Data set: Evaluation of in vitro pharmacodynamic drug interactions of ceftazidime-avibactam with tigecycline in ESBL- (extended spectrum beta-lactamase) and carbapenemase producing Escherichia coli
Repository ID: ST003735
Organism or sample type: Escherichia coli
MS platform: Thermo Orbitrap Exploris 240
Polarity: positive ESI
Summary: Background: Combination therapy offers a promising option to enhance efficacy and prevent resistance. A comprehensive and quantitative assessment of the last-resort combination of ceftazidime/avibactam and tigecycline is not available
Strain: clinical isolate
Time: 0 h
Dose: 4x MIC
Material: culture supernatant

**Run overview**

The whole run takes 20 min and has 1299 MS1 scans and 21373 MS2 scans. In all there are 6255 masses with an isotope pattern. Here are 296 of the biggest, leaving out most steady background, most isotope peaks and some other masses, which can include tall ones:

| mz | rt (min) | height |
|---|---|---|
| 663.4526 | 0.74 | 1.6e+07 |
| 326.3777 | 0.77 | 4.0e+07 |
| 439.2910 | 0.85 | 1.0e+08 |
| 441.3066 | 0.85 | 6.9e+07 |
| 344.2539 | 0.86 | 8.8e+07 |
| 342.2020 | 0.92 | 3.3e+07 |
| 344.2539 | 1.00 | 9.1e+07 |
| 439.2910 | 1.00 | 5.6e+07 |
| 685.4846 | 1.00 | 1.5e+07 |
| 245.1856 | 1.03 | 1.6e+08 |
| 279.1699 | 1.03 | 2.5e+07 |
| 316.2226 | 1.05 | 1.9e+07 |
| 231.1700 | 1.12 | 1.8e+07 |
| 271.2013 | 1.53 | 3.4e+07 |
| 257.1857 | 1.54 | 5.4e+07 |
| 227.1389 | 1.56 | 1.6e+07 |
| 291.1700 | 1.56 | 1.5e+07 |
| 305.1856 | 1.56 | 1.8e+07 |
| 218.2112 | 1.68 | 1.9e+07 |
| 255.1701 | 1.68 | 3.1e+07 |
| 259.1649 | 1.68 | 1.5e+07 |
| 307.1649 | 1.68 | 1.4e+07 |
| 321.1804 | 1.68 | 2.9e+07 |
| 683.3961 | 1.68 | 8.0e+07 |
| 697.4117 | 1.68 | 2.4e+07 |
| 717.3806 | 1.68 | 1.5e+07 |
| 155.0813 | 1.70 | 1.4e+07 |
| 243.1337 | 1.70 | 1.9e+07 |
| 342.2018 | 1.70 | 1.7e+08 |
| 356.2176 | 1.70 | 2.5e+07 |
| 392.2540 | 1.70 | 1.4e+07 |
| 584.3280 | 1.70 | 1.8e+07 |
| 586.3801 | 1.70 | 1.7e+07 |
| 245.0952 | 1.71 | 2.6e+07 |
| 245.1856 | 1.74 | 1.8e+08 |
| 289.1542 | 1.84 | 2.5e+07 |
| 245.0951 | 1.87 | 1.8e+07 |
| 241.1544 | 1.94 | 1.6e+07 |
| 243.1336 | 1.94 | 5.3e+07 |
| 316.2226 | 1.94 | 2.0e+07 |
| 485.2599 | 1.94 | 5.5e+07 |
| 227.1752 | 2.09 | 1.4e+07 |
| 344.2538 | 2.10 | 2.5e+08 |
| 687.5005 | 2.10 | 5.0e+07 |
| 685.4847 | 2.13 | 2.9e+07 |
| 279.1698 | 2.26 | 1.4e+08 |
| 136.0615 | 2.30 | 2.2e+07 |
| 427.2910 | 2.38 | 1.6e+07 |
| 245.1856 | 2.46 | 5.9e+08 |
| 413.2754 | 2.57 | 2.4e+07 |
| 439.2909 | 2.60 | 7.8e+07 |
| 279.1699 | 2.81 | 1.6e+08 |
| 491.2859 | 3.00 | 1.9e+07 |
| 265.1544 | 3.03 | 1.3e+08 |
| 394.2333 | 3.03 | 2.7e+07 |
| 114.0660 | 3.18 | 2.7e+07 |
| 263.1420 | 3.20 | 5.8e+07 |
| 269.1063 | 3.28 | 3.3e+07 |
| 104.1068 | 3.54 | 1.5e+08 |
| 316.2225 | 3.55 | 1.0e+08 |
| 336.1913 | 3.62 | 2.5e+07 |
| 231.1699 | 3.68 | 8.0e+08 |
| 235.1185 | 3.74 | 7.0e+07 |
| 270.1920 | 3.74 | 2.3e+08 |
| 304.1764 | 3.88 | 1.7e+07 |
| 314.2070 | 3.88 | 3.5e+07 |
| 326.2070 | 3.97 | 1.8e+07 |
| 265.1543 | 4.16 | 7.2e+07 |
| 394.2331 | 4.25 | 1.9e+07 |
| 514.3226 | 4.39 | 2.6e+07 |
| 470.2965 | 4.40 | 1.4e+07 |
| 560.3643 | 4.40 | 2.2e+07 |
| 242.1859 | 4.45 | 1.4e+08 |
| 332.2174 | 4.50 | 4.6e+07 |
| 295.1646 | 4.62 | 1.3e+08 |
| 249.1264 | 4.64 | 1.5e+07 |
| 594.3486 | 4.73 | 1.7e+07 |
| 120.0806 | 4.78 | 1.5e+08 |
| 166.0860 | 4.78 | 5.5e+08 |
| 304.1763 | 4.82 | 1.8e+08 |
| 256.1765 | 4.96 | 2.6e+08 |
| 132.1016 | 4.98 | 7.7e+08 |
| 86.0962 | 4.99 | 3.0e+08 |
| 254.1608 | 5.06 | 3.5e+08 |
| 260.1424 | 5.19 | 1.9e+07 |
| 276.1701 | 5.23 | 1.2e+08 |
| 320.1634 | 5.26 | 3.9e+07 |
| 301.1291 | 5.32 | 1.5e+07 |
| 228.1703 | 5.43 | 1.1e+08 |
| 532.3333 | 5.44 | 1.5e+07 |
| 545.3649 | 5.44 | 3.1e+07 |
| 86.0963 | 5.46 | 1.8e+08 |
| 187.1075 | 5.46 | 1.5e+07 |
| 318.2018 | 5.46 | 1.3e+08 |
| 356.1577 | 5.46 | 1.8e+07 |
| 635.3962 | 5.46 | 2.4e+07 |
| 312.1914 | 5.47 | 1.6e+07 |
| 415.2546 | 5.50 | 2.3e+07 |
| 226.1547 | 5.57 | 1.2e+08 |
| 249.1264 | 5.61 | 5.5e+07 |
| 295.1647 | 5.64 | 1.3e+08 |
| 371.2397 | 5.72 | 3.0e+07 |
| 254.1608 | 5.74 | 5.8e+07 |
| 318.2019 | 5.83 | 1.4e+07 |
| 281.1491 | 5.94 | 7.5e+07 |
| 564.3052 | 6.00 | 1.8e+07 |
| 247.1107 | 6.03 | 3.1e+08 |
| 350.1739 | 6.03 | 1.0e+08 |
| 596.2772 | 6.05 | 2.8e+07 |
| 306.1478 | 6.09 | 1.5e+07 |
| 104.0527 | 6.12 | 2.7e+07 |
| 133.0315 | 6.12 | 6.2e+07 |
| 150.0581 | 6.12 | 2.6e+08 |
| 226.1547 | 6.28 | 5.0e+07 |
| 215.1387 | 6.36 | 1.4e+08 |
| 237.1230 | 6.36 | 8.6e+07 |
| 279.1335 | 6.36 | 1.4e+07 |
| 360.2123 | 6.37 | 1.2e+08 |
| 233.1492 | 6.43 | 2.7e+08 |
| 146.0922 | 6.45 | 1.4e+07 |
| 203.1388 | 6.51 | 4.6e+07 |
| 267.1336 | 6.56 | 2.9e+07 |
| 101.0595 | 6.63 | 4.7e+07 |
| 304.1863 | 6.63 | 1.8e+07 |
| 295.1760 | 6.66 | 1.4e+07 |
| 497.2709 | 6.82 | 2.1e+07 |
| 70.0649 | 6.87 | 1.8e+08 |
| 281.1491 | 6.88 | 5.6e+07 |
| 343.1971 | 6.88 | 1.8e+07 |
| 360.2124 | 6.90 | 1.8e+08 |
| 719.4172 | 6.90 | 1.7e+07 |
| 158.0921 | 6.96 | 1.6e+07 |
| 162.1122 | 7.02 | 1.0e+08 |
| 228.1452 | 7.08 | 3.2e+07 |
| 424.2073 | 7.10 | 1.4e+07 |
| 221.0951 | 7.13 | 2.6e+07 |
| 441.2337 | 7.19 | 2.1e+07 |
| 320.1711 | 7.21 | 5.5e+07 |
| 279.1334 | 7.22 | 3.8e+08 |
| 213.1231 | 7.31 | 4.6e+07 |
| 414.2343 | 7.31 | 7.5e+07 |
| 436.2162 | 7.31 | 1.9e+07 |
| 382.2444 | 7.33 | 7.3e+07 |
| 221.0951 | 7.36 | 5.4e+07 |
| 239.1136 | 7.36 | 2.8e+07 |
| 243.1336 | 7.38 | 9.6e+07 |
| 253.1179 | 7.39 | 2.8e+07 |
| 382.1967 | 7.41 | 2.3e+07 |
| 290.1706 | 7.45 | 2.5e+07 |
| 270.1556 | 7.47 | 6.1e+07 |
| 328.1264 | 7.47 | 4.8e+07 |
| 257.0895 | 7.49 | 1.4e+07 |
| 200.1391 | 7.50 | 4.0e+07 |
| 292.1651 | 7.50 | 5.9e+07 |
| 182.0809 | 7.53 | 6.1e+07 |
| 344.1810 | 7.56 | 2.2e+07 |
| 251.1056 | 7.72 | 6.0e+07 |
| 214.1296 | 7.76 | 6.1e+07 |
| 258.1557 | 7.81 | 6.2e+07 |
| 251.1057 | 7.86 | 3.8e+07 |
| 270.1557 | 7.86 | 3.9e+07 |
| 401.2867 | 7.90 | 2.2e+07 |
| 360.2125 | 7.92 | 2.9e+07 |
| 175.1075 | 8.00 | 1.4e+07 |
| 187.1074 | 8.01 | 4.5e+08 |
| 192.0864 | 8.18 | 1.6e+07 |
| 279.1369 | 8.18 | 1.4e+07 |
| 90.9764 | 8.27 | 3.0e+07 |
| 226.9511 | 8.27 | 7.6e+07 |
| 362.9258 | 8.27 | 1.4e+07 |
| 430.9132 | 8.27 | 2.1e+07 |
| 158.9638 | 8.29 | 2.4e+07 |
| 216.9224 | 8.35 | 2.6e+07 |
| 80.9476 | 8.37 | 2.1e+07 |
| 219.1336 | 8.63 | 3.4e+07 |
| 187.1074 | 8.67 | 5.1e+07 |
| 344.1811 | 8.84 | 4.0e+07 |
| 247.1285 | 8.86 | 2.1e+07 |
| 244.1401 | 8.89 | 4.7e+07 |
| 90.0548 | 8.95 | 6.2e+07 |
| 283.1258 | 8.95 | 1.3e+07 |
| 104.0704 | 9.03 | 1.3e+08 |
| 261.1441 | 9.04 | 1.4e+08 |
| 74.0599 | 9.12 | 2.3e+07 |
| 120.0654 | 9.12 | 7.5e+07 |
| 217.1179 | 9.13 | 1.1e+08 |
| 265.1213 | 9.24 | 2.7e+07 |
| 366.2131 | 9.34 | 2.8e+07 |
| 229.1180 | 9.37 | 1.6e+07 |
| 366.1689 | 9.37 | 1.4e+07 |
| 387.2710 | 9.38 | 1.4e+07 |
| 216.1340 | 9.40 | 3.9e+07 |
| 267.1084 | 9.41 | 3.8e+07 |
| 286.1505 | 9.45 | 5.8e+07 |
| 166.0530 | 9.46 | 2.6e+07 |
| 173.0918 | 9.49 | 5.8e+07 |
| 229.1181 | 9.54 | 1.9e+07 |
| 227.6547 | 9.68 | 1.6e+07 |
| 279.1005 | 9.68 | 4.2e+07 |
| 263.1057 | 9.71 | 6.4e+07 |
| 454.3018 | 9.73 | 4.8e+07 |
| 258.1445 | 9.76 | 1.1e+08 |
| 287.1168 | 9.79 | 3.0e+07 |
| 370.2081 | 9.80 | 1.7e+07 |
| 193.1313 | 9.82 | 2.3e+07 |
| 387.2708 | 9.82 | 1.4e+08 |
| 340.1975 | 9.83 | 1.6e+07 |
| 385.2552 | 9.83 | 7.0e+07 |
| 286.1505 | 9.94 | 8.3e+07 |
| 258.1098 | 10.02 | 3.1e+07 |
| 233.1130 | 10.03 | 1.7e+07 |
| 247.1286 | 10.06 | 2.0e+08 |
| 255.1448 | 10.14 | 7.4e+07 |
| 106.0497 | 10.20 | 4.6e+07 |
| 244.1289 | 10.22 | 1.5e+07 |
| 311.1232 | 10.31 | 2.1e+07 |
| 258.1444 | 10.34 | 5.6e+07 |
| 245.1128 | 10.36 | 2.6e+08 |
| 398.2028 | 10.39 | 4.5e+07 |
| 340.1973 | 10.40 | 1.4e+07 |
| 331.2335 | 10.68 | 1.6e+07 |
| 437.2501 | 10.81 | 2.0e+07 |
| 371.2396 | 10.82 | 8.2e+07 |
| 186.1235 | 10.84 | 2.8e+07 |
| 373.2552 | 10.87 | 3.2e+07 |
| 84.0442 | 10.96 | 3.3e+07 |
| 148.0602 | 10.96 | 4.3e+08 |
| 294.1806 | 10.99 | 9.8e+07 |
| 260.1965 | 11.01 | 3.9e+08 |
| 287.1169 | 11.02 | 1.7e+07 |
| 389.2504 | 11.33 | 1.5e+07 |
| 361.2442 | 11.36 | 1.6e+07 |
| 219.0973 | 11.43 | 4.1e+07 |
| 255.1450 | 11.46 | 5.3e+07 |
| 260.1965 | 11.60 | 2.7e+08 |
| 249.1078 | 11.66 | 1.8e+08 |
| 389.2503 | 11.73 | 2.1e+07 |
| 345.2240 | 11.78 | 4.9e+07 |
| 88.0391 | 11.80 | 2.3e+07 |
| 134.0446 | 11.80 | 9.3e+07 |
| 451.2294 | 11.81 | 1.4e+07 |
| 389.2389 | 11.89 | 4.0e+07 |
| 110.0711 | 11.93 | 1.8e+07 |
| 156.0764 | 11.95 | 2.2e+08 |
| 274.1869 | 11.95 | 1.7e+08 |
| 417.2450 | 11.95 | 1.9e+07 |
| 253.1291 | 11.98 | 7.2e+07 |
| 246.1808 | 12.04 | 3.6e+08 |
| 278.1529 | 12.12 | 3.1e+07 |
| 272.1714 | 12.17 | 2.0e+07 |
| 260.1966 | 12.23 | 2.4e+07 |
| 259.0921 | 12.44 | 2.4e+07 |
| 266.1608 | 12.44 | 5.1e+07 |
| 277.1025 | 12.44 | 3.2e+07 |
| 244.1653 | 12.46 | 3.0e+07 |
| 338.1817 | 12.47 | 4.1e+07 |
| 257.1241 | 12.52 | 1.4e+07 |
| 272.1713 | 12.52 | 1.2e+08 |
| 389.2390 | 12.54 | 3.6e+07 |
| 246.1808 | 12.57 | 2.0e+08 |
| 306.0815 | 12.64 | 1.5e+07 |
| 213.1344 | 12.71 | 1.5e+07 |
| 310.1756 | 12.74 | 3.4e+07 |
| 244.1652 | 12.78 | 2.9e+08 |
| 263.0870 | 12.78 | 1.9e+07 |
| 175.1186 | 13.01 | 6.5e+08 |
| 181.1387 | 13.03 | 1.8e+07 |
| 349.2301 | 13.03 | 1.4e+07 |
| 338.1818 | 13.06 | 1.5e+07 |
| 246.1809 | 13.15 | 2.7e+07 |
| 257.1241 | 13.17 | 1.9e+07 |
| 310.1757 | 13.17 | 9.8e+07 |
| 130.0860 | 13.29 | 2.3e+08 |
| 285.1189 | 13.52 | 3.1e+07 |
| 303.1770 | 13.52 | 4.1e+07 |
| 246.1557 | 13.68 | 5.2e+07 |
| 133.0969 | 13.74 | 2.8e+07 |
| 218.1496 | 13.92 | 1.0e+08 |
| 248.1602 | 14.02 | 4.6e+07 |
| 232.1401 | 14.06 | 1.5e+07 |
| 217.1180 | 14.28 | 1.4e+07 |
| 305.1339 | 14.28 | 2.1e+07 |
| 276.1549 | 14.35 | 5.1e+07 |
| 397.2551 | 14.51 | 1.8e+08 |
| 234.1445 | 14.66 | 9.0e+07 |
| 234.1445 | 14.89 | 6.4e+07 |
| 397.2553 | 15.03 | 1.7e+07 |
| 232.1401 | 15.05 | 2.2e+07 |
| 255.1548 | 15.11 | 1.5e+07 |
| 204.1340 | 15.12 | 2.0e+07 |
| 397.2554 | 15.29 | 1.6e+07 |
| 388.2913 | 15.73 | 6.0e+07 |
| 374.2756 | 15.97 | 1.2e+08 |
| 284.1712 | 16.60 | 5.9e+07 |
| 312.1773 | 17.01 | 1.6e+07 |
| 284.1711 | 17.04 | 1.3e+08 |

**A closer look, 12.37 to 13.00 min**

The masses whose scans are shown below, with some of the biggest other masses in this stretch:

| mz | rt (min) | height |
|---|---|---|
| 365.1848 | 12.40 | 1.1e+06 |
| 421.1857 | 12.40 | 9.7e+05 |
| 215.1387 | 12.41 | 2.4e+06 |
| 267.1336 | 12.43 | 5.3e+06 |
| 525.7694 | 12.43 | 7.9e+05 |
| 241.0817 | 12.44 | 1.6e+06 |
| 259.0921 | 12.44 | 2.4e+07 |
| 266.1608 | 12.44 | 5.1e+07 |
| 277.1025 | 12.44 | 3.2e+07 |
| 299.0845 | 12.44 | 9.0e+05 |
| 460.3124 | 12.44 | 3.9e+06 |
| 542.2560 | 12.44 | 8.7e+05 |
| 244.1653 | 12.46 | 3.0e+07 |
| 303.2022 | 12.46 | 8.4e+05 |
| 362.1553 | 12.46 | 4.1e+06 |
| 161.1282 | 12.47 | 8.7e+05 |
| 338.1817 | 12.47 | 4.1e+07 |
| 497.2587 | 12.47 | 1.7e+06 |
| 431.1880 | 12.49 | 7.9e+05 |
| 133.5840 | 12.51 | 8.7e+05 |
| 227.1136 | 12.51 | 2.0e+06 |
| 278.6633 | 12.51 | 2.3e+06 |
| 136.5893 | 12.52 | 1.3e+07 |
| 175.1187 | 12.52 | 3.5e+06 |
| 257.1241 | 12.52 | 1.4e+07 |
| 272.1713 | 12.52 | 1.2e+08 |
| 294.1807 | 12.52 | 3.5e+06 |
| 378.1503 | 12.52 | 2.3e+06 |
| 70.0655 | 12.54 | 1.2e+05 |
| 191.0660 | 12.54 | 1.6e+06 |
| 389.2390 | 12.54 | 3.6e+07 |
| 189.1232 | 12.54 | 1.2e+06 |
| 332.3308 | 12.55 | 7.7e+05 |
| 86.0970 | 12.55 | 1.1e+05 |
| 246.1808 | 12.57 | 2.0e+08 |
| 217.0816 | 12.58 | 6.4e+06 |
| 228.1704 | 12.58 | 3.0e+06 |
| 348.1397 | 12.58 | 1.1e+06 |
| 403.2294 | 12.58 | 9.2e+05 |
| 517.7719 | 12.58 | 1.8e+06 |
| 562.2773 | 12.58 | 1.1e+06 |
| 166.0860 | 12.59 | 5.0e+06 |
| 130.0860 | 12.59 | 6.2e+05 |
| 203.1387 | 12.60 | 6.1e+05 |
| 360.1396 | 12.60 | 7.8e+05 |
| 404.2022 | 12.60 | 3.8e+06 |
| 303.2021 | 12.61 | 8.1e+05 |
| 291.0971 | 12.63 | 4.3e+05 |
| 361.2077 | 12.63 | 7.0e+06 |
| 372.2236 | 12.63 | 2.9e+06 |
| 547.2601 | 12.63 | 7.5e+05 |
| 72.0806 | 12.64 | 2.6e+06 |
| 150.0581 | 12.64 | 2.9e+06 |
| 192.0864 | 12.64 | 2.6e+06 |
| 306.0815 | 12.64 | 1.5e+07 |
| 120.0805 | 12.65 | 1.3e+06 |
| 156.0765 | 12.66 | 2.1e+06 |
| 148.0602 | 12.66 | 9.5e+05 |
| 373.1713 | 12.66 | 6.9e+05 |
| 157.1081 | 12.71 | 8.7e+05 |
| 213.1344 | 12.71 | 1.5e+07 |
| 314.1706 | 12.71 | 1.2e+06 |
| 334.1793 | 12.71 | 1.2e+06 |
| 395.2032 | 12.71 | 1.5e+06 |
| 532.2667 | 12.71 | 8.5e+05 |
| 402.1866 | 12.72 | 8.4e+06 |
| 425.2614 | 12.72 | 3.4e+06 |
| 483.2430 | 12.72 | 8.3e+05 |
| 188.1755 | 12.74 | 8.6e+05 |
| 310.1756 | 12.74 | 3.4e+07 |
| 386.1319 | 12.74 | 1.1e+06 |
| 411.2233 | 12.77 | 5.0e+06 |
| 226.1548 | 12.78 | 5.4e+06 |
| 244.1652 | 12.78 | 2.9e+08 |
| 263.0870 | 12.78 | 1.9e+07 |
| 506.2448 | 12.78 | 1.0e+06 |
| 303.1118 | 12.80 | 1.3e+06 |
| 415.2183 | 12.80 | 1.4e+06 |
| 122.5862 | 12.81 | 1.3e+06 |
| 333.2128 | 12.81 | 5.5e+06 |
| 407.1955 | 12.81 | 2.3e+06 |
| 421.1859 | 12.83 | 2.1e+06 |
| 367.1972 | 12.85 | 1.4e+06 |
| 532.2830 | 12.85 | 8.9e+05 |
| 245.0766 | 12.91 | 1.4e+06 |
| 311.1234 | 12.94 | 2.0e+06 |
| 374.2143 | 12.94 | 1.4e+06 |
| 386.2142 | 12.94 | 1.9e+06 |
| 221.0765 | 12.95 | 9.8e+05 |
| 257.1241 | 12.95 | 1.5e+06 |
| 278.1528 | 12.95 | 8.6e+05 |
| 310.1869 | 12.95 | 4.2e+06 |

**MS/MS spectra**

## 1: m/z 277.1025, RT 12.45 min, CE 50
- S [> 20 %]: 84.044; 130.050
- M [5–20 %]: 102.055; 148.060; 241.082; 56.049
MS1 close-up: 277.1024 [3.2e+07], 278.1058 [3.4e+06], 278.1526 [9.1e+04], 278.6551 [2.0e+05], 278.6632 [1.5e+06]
Precursor loses C5H7NO3 to 148.060. Tentatively Glu-glu, NC(CCC(=O)O)C(=O)NC(CCC(=O)O)C(=O)O or a related isomer (C10H16N2O7, [M+H]+). Class: Carboxylic acids and derivatives.

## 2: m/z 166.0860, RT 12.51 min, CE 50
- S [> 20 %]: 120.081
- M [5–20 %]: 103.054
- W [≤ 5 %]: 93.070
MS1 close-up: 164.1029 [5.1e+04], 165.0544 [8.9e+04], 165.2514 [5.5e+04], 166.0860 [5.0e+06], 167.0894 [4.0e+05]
The precursor loses CH2O2 (formic acid (or H2O + CO)) to 120.081. Marker ions: 120.081 phenylalanine immonium. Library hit: Phenylalanine; C9H11NO2; [M+H]+; O=C(O)C(N)Cc1ccccc1.

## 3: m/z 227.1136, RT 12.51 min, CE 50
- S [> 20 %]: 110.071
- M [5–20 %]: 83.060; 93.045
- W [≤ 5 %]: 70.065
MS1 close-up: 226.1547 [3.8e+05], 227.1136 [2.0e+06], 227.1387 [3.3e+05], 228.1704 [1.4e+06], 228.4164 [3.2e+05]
Assigned ions: 110.071 C5H8N3+, 93.045 C5H5N2+, 83.060 C4H7N2+, 70.065 C4H8N+. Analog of Histidinyl-Isoleucine (CCC(C)C(NC(=O)C(N)Cc1c[nH]cn1)C(=O)O); mass difference -42.0470, -C3H6. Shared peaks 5, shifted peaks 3. Ion C9H15N4O3+, neutral C9H14N4O3. The link is tentative.

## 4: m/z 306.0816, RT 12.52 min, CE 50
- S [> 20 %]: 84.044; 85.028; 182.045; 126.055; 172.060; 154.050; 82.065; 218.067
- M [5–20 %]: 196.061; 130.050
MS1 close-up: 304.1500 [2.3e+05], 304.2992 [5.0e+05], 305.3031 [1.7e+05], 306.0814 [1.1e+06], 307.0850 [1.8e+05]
Fragments: 182.045 C8H8NO4+, 85.028 C4H5O2+, 84.044 C4H6NO+. C11H16NO9+; most likely C11H15NO9 as [M+H]+. No structure assigned.

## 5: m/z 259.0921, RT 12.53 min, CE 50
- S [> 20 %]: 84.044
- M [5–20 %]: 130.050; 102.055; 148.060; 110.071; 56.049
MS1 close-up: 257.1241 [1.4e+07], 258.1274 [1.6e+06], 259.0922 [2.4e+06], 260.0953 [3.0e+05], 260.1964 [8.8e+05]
Elutes with scan 1, and together they fit one molecule, C10H16N2O7, as [M+H]+ there and [M+H-H2O]+ here. So this ion is probably C10H15N2O6+.

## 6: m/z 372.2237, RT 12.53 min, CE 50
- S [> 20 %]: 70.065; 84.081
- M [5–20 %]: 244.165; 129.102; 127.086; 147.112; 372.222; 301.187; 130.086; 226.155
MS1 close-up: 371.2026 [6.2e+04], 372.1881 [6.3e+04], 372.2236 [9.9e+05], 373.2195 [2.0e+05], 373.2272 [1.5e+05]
Assigned product ions: 244.165 C11H22N3O3+, 147.112 C6H15N2O2+, 129.102 C6H13N2O+, 127.086 C6H11N2O+, 84.081 C5H10N+, 70.065 C4H8N+. C16H30N5O5+; most likely C16H29N5O5 as [M+H]+. No structure assigned. Class: Polypeptides.
Candidates for C16H29N5O5 [M+H]+, with the chance of each: CC(N)C(=O)NCC(=O)N1CCCC1C(=O)NC(CCCCN)C(=O)O (in silico) (0.23); something else (0.77)

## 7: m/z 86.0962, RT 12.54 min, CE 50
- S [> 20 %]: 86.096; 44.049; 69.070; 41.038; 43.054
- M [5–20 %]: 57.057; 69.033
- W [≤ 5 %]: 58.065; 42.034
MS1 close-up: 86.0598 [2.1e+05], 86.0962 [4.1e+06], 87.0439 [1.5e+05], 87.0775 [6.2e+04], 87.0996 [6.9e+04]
Fragment formulas: 69.070 C5H9+, 44.049 C2H6N+, 41.038 C3H5+. Ion formula C5H12N+; adduct and structure open.

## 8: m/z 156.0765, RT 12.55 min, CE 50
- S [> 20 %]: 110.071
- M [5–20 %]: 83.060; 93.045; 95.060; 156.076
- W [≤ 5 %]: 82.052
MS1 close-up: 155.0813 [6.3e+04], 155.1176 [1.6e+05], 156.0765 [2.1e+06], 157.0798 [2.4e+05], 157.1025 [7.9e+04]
The precursor loses CH2O2 (formic acid (or H2O + CO)) to 110.071. Characteristic ions: 110.071 histidine immonium. Neutral formula C6H9N3O2 ([M+H]+); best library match histidine, SMILES NC(Cc1cnc[nH]1)C(=O)O. Class: Organic acids and derivatives > Carboxylic acids and derivatives.

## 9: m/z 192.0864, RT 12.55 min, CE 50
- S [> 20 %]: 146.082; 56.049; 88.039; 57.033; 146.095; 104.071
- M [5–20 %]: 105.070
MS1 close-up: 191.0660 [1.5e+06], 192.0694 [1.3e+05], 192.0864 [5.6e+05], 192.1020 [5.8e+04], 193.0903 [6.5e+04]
Fragment formulas: 146.082 C6H12NO3+, 88.039 C3H6NO2+, 56.049 C3H6N+. C7H14NO5+; most likely C7H13NO5 as [M+H]+. No structure assigned. Class: Carboxylic acids and derivatives.
Candidates for C7H13NO5 [M+H]+, with the chance of each: CC1(C(=O)O)NC(CO)(CO)CO1 (0.34); something else (0.66)

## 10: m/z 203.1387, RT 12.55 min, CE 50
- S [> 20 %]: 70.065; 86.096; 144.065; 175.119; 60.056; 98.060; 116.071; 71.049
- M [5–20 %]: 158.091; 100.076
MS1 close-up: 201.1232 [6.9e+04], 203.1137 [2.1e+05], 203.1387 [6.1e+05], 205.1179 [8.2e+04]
Fragments: 144.065 C6H10NO3+, 86.096 C5H12N+, 70.065 C4H8N+. Ion formula C9H19N2O3+; adduct and structure open. Class: Carboxylic acids and derivatives.

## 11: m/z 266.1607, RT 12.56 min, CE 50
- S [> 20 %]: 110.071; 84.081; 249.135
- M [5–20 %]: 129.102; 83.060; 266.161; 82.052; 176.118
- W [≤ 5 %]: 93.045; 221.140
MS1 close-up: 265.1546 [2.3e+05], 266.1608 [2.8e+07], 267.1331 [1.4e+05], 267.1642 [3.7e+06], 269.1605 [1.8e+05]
Assigned product ions: 249.135 C12H17N4O2+, 110.071 C5H8N3+, 84.081 C5H10N+. Ion formula C12H20N5O2+; adduct and structure open.

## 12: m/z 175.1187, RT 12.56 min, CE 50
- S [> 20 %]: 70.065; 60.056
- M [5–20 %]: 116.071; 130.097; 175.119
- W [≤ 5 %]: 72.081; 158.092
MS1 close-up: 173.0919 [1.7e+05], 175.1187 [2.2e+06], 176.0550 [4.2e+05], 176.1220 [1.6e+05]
Peaks explained: 130.097 C5H12N3O+, 116.071 C5H10NO2+, 72.081 C4H10N+, 70.065 C4H8N+. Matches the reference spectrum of Arginine. Formula C6H14N4O2, ion [M+H]+, structure N=C(N)NCCCC(N)C(=O)O. Compound class: Organic acids and derivatives / Carboxylic acids and derivatives.

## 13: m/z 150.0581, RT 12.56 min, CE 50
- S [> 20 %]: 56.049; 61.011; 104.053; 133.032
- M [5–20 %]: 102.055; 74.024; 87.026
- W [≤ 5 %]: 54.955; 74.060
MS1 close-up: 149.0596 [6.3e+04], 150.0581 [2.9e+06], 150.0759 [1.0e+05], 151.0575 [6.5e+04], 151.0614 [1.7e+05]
The precursor loses CH2O2 (formic acid (or H2O + CO)) to 104.053. Neutral formula C5H11NO2S ([M+H]+); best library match Methionine, SMILES CSCCC(N)C(=O)O.

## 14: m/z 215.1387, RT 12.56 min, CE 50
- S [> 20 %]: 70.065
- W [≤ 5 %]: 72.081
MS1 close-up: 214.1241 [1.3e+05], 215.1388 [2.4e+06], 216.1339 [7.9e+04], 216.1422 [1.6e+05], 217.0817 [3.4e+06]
Ion formula C10H19N2O3+; adduct and structure open. Class: Carboxylic acids and derivatives. Possibly formed in the source.

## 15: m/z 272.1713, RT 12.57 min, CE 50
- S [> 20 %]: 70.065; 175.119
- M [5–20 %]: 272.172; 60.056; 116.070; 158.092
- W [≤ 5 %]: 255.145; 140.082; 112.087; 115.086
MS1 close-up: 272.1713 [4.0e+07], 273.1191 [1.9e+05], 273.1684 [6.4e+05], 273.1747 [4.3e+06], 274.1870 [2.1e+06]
Fragments: 255.145 C11H19N4O3+, 175.119 C6H15N4O2+, 158.092 C6H12N3O2+, 140.082 C6H10N3O+, 116.070 C5H10NO2+, 70.065 C4H8N+. C11H22N5O3+; most likely C11H21N5O3 as [M+H]+. No structure assigned. Class: Carboxylic acids and derivatives.
Candidates for C11H21N5O3 [M+H]+, with the chance of each: NC(N)=NCCCC(N)C(=O)N1CCCC1C(=O)O (0.40); Prolylarginine, N=C(N)NCCCC(NC(=O)C1CCCN1)C(=O)O (0.07); something else (0.53)

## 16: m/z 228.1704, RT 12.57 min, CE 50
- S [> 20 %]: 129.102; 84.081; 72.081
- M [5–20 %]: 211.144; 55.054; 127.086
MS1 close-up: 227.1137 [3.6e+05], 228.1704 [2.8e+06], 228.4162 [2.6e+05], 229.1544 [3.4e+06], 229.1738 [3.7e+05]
Assigned ions: 211.144 C11H19N2O2+, 129.102 C6H13N2O+, 127.086 C6H11N2O+, 84.081 C5H10N+, 72.081 C4H10N+, 55.054 C4H7+. Ion formula C11H22N3O2+; adduct and structure open. Class: Carboxylic acids and derivatives.

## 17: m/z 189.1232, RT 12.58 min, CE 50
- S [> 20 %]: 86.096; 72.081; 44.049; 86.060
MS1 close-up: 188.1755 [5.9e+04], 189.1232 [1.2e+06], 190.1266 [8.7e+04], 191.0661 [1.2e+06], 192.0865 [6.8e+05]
Fragments: 86.096 C5H12N+, 72.081 C4H10N+. Ion formula C8H17N2O3+; adduct and structure open. Class: Carboxylic acids and derivatives. Possibly formed in the source.

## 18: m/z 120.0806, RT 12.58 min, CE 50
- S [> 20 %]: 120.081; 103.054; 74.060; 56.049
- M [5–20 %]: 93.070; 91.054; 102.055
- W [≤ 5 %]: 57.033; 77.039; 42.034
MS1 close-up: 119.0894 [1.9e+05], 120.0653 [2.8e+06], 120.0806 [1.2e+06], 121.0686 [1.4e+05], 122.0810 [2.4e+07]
Peaks explained: 103.054 C8H7+, 93.070 C7H9+, 91.054 C7H7+, 77.039 C6H5+, 56.049 C3H6N+. Ion formula C8H10N+; adduct and structure open. Possibly formed in the source.

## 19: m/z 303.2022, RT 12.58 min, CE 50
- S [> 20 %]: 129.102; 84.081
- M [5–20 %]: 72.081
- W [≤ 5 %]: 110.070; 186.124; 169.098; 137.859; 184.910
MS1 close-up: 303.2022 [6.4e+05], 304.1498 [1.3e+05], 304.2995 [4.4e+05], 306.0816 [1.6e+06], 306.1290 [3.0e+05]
Assigned ions: 186.124 C8H16N3O2+, 169.098 C8H13N2O2+, 129.102 C6H13N2O+, 110.070 C5H8N3+, 84.081 C5H10N+, 72.081 C4H10N+. C13H27N4O4+; most likely C13H26N4O4 as [M+H]+. No structure assigned.
Candidates for C13H26N4O4 [M+H]+, with the chance of each: Lys-Val-Gly, CC(C)C(NC(=O)C(N)CCCCN)C(=O)NCC(=O)O (0.10); glycylvalyllysine, CC(C)C(NC(=O)CN)C(=O)NC(CCCCN)C(=O)O (0.09); something else (0.81)

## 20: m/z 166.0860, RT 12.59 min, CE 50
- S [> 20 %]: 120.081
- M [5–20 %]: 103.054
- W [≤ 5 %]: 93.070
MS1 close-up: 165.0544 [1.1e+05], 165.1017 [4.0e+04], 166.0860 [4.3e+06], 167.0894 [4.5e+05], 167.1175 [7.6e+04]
Neutral losses: CH2O2 (formic acid (or H2O + CO)) to 120.081. Marker ions: 120.081 phenylalanine immonium. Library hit: Phenylalanine; C9H11NO2; [M+H]+; NC(Cc1ccccc1)C(=O)O.

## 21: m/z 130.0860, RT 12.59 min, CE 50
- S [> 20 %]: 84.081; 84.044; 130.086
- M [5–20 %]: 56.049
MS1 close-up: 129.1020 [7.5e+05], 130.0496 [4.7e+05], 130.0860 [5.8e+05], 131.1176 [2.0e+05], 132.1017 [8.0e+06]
Peaks explained: 84.081 C5H10N+, 84.044 C4H6NO+. Ion formula C6H12NO2+; adduct and structure open. Class: Carboxylic acids and derivatives. Possibly formed in the source.

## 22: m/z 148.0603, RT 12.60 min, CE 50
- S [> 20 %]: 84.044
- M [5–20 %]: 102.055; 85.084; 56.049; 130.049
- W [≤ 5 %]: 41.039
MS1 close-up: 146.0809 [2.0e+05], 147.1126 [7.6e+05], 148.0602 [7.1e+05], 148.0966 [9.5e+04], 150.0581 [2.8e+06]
Assigned product ions: 102.055 C4H8NO2+, 84.044 C4H6NO+, 56.049 C3H6N+. Ion formula C5H10NO4+; adduct and structure open. Class: Carboxylic acids and derivatives.

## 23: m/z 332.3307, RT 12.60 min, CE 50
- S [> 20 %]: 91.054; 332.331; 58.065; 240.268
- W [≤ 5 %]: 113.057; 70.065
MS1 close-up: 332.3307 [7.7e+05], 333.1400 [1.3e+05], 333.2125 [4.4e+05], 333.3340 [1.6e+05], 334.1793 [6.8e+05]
Ion formula C23H42N+; adduct and structure open. Class: Benzene and substituted derivatives.

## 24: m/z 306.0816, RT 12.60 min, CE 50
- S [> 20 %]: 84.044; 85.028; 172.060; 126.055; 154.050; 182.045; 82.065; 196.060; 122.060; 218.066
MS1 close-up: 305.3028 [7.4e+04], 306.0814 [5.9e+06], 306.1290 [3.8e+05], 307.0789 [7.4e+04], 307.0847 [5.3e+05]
Fragment formulas: 172.060 C7H10NO4+, 85.028 C4H5O2+, 84.044 C4H6NO+. C11H16NO9+; most likely C11H15NO9 as [M+H]+. No structure assigned. Class: Carboxylic acids and derivatives.

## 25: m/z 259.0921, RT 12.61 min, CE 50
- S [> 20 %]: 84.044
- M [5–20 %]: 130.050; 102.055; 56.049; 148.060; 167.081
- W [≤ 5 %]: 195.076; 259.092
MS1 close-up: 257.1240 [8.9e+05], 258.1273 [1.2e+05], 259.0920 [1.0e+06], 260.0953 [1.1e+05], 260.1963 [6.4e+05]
Elutes with scan 1, and the two masses fit one molecule, C10H16N2O7, as [M+H]+ there and [M+H-H2O]+ here. So this ion is probably C10H15N2O6+.

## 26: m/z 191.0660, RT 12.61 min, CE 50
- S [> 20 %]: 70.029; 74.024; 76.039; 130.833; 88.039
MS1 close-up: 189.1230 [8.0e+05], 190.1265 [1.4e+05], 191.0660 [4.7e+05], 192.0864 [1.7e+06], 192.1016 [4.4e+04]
Fragment formulas: 88.039 C3H6NO2+, 76.039 C2H6NO2+, 74.024 C2H4NO2+, 70.029 C3H4NO+. C6H11N2O5+; most likely C6H10N2O5 as [M+H]+. No structure assigned.
Candidates for C6H10N2O5 [M+H]+, with the chance of each: H-ASP(GLY-OH)-OH, NC(CC(=O)NCC(=O)O)C(=O)O (0.43); NC(CC(=O)O)C(=O)NCC(=O)O (0.06); something else (0.51)

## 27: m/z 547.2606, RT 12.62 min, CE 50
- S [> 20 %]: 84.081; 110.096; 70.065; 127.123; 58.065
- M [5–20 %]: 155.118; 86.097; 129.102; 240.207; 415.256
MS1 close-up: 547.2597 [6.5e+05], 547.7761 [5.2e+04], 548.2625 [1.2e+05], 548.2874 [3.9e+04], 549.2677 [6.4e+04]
Low-mass fragments fit 127.123 C7H15N2+, 110.096 C7H12N+, 84.081 C5H10N+, 70.065 C4H8N+, 58.065 C3H8N+. Commonly read as 84.081 (lysine or pipecolate immonium), 70.065 (proline immonium), though other structures fit. Ranked ion formulas (unconfirmed): C20H41N6NaO8P+, score 0.25.

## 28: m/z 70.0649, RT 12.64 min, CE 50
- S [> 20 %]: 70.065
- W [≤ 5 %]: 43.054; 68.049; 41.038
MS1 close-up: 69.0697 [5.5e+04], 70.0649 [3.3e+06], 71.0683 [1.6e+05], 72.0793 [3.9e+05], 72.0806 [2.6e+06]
Appears at about the same time as scan 12, which has this ion among its fragments, so it may be a piece broken off in the ion source. Without that clue: Precursor loses HCN to 43.054. Assigned ions: 43.054 C3H7+, 41.038 C3H5+. Ion formula C4H8N+; adduct and structure open. Possibly formed in the source.

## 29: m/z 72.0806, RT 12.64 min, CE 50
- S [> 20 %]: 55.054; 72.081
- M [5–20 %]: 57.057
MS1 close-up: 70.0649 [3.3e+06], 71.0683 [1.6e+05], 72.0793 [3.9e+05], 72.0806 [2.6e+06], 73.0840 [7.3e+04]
Precursor loses NH3 to 55.054. Ion formula C4H10N+; adduct and structure open.

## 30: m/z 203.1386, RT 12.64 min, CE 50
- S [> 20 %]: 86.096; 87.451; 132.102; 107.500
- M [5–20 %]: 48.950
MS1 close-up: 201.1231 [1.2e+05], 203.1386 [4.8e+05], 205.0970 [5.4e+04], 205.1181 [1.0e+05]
Fragments: 132.102 C6H14NO2+, 86.096 C5H12N+. C9H19N2O3+; most likely C9H18N2O3 as [M+H]+. No structure assigned.
Candidates for C9H18N2O3 [M+H]+, with the chance of each: Ala-Leu, CC(C)CC(NC(=O)C(C)N)C(=O)O (0.37); Leu-ala, CC(C)CC(N)C(=O)NC(C)C(=O)O (0.08); Ala-Ile, CCC(C)C(NC(=O)C(C)N)C(=O)O (0.06); H-Beta-Ala-Leu-OH, CC(C)CC(NC(=O)CCN)C(=O)O (0.03); something else (0.46)

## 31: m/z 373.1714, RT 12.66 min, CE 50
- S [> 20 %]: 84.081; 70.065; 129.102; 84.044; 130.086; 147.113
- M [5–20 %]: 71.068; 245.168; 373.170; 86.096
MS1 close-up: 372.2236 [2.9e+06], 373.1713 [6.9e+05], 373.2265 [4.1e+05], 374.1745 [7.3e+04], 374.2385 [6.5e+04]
Assigned product ions: 129.102 C6H13N2O+, 84.081 C5H10N+, 70.065 C4H8N+. C15H25N4O7+; most likely C15H24N4O7 as [M+H]+. No structure assigned.
Candidates for C15H24N4O7 [M+H]+, with the chance of each: PyroGlu-Asp-Lys, NCCCCC(NC(=O)C(CC(=O)O)NC(=O)C1CCC(=O)N1)C(=O)O (0.17); something else (0.83)

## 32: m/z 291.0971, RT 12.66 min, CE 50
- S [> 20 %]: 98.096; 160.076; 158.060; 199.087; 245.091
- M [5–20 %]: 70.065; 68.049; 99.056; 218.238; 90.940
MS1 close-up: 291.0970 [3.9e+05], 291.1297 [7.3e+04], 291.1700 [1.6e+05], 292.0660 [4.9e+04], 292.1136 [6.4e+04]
Precursor loses CH2O2 to 245.091. Assigned product ions: 160.076 C10H10NO+, 158.060 C10H8NO+. Best ion formula, uncertain: C14H15N2O5+.

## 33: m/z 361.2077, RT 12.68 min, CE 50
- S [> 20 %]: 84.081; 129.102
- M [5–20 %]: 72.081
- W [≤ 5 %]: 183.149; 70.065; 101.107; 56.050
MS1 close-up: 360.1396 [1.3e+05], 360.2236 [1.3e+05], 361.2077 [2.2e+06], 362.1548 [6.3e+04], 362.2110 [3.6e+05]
Fragments: 129.102 C6H13N2O+, 84.081 C5H10N+. Tentatively Lys-Val-Asp, CC(C)C(NC(=O)C(N)CCCCN)C(=O)NC(CC(=O)O)C(=O)O or a related isomer (C15H28N4O6, [M+H]+).
Candidates for C15H28N4O6 [M+H]+, with the chance of each: Lys-Val-Asp, CC(C)C(NC(=O)C(N)CCCCN)C(=O)NC(CC(=O)O)C(=O)O (0.46); something else (0.54)

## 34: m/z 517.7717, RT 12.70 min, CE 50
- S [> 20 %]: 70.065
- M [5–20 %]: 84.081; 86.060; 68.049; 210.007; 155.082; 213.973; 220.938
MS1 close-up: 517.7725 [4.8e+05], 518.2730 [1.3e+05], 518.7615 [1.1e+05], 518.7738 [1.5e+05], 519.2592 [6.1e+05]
Low-mass fragments fit 86.060 C4H8NO+, 84.081 C5H10N+, 70.065 C4H8N+, 68.049 C4H6N+. Commonly read as 84.081 (lysine or pipecolate immonium), 70.065 (proline immonium), though other structures fit.

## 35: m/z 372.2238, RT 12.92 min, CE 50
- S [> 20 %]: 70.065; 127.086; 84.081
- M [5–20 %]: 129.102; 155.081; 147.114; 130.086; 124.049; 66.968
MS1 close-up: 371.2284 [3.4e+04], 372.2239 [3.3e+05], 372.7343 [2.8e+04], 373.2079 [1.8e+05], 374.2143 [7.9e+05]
Peaks explained: 127.086 C6H11N2O+, 84.081 C5H10N+, 70.065 C4H8N+. C16H30N5O5+; most likely C16H29N5O5 as [M+H]+. No structure assigned.
Candidates for C16H29N5O5 [M+H]+, with the chance of each: CC(N)C(=O)NCC(=O)N1CCCC1C(=O)NC(CCCCN)C(=O)O (in silico) (0.23); something else (0.77)

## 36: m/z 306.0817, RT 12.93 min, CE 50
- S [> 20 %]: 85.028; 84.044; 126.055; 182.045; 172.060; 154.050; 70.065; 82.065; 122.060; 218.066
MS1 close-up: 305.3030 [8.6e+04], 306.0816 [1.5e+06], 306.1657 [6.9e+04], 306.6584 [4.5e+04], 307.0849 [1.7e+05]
Assigned product ions: 182.045 C8H8NO4+, 172.060 C7H10NO4+, 154.050 C7H8NO3+, 126.055 C6H8NO2+, 85.028 C4H5O2+, 84.044 C4H6NO+. C11H16NO9+; most likely C11H15NO9 as [M+H]+. No structure assigned. Class: Carboxylic acids and derivatives.

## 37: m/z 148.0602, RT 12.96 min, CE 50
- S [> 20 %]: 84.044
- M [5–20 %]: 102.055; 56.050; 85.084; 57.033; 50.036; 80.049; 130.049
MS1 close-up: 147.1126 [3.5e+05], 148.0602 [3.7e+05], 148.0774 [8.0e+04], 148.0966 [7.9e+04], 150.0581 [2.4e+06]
Peaks explained: 102.055 C4H8NO2+, 84.044 C4H6NO+, 56.050 C3H6N+. Ion formula C5H10NO4+; adduct and structure open. Class: Carboxylic acids and derivatives.

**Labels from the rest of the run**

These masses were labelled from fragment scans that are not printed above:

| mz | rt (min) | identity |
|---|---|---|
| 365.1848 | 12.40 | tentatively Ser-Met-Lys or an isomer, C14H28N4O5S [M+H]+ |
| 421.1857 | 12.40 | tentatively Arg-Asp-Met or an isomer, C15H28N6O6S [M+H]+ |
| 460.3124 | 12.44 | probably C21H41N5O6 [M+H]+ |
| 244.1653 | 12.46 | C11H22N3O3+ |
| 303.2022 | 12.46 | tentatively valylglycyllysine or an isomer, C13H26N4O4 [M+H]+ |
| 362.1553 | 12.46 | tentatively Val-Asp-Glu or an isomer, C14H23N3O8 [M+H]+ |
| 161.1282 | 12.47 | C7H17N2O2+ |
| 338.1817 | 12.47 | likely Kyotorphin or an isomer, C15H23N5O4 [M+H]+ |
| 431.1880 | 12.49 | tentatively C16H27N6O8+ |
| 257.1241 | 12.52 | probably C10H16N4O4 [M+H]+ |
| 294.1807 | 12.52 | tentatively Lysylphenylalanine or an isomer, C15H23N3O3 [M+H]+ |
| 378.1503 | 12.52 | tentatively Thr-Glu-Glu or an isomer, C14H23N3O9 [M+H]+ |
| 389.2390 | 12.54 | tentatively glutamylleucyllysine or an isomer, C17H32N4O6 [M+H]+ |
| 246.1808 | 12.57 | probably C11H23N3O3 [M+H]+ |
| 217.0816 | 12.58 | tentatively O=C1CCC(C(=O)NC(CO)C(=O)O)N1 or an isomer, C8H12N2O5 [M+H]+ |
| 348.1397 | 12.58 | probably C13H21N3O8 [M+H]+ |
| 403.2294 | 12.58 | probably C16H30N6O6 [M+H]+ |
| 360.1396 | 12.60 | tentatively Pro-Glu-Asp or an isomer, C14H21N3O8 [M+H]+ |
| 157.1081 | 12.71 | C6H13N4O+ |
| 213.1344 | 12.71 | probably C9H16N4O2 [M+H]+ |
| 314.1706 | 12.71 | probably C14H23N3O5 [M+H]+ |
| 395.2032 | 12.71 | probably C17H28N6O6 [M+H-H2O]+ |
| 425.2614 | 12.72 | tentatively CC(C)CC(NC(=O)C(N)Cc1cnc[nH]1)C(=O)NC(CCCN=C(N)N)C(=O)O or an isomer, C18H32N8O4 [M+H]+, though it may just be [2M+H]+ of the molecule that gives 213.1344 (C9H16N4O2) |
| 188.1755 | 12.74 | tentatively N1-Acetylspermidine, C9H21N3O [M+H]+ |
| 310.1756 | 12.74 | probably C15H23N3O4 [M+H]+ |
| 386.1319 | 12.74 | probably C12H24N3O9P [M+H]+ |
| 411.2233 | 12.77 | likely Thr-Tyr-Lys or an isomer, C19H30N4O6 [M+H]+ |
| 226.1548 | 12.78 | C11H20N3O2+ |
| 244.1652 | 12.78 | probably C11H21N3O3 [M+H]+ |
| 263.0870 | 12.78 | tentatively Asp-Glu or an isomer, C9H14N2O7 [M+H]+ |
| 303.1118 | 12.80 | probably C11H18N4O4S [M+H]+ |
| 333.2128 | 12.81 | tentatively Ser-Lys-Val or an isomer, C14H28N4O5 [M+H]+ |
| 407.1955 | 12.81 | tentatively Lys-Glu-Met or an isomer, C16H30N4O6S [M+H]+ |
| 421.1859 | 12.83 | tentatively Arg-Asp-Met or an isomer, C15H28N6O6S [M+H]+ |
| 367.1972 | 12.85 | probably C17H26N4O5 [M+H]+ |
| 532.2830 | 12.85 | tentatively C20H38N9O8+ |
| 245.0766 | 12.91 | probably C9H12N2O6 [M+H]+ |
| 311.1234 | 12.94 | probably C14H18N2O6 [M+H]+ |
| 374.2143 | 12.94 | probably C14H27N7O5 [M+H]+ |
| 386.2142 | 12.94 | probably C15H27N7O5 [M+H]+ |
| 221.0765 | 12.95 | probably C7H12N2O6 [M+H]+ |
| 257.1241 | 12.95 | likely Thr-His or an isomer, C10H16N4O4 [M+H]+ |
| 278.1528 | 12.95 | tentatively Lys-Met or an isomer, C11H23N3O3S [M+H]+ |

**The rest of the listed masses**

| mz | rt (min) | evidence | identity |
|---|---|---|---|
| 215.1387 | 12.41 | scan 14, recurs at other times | C10H19N2O3+ (perhaps background, or a peak's tail) |
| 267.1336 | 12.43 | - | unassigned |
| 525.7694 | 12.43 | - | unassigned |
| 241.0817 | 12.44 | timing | probably [M+H-2H2O]+ of the molecule that gives 277.1025 (tentatively Glu-glu or an isomer) |
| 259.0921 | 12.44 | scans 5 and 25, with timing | probably [M+H-H2O]+ of the molecule that gives 277.1025 (tentatively Glu-glu or an isomer) |
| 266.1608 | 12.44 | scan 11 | C12H20N5O2+ |
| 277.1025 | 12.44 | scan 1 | tentatively Glu-glu or an isomer, C10H16N2O7 [M+H]+ |
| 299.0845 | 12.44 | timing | probably [M+Na]+ of the molecule that gives 277.1025 (tentatively Glu-glu or an isomer) |
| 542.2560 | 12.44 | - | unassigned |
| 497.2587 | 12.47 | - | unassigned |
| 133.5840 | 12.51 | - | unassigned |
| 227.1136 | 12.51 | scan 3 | C9H15N4O3+ |
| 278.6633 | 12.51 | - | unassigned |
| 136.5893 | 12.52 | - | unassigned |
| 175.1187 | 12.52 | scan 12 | putatively Arginine, C6H14N4O2 [M+H]+ |
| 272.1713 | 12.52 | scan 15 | probably C11H21N5O3 [M+H]+ |
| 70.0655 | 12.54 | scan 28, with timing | C4H8N+, probably an in-source fragment of the molecule that gives 175.1187 (putatively Arginine) |
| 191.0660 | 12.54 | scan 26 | probably C6H10N2O5 [M+H]+ |
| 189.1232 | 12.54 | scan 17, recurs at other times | C8H17N2O3+ (perhaps background, or a peak's tail) |
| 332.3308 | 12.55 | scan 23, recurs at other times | C23H42N+ (perhaps background, or a peak's tail) |
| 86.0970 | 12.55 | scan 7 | C5H12N+ |
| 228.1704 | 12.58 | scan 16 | C11H22N3O2+ |
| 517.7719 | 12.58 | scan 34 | unassigned |
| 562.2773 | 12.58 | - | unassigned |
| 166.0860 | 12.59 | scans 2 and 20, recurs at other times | putatively Phenylalanine, C9H11NO2 [M+H]+ (perhaps background, or a peak's tail) |
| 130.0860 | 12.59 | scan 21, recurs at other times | C6H12NO2+ (perhaps background, or a peak's tail) |
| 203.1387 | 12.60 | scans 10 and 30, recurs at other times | probably C9H18N2O3 [M+H]+ (perhaps background, or a peak's tail) |
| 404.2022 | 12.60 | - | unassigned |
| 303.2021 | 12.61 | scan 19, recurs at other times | probably C13H26N4O4 [M+H]+ (perhaps background, or a peak's tail) |
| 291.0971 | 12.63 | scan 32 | tentatively C14H15N2O5+ |
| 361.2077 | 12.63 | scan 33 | tentatively Lys-Val-Asp or an isomer, C15H28N4O6 [M+H]+ |
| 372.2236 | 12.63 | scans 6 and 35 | probably C16H29N5O5 [M+H]+ |
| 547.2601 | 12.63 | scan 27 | unassigned |
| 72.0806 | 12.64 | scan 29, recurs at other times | C4H10N+ (perhaps background, or a peak's tail) |
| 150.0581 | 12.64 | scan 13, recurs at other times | putatively Methionine, C5H11NO2S [M+H]+ (perhaps background, or a peak's tail) |
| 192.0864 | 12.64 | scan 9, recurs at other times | probably C7H13NO5 [M+H]+ (perhaps background, or a peak's tail) |
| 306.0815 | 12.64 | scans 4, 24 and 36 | probably C11H15NO9 [M+H]+ |
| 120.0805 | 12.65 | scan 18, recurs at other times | C8H10N+ (perhaps background, or a peak's tail) |
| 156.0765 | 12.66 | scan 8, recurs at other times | putatively histidine, C6H9N3O2 [M+H]+ (perhaps background, or a peak's tail) |
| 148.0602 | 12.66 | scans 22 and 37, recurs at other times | C5H10NO4+ (perhaps background, or a peak's tail) |
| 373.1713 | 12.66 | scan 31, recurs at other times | probably C15H24N4O7 [M+H]+ (perhaps background, or a peak's tail) |
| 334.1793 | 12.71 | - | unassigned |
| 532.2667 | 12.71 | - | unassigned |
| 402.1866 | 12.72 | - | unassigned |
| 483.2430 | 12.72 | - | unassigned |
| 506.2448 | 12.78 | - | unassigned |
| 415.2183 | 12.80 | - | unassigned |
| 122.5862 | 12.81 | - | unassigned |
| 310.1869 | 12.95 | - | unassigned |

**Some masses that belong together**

- At 12.44 min, 4 masses probably come from one molecule, tentatively Glu-glu or an isomer (C10H16N2O7): 277.1025 [M+H]+, 299.0845 [M+Na]+, 259.0921 [M+H-H2O]+ and 241.0817 [M+H-2H2O]+.
- At 12.52 min, 2 masses probably come from one molecule, putatively Arginine (C6H14N4O2): 175.1187 [M+H]+ and 70.0655 fragment.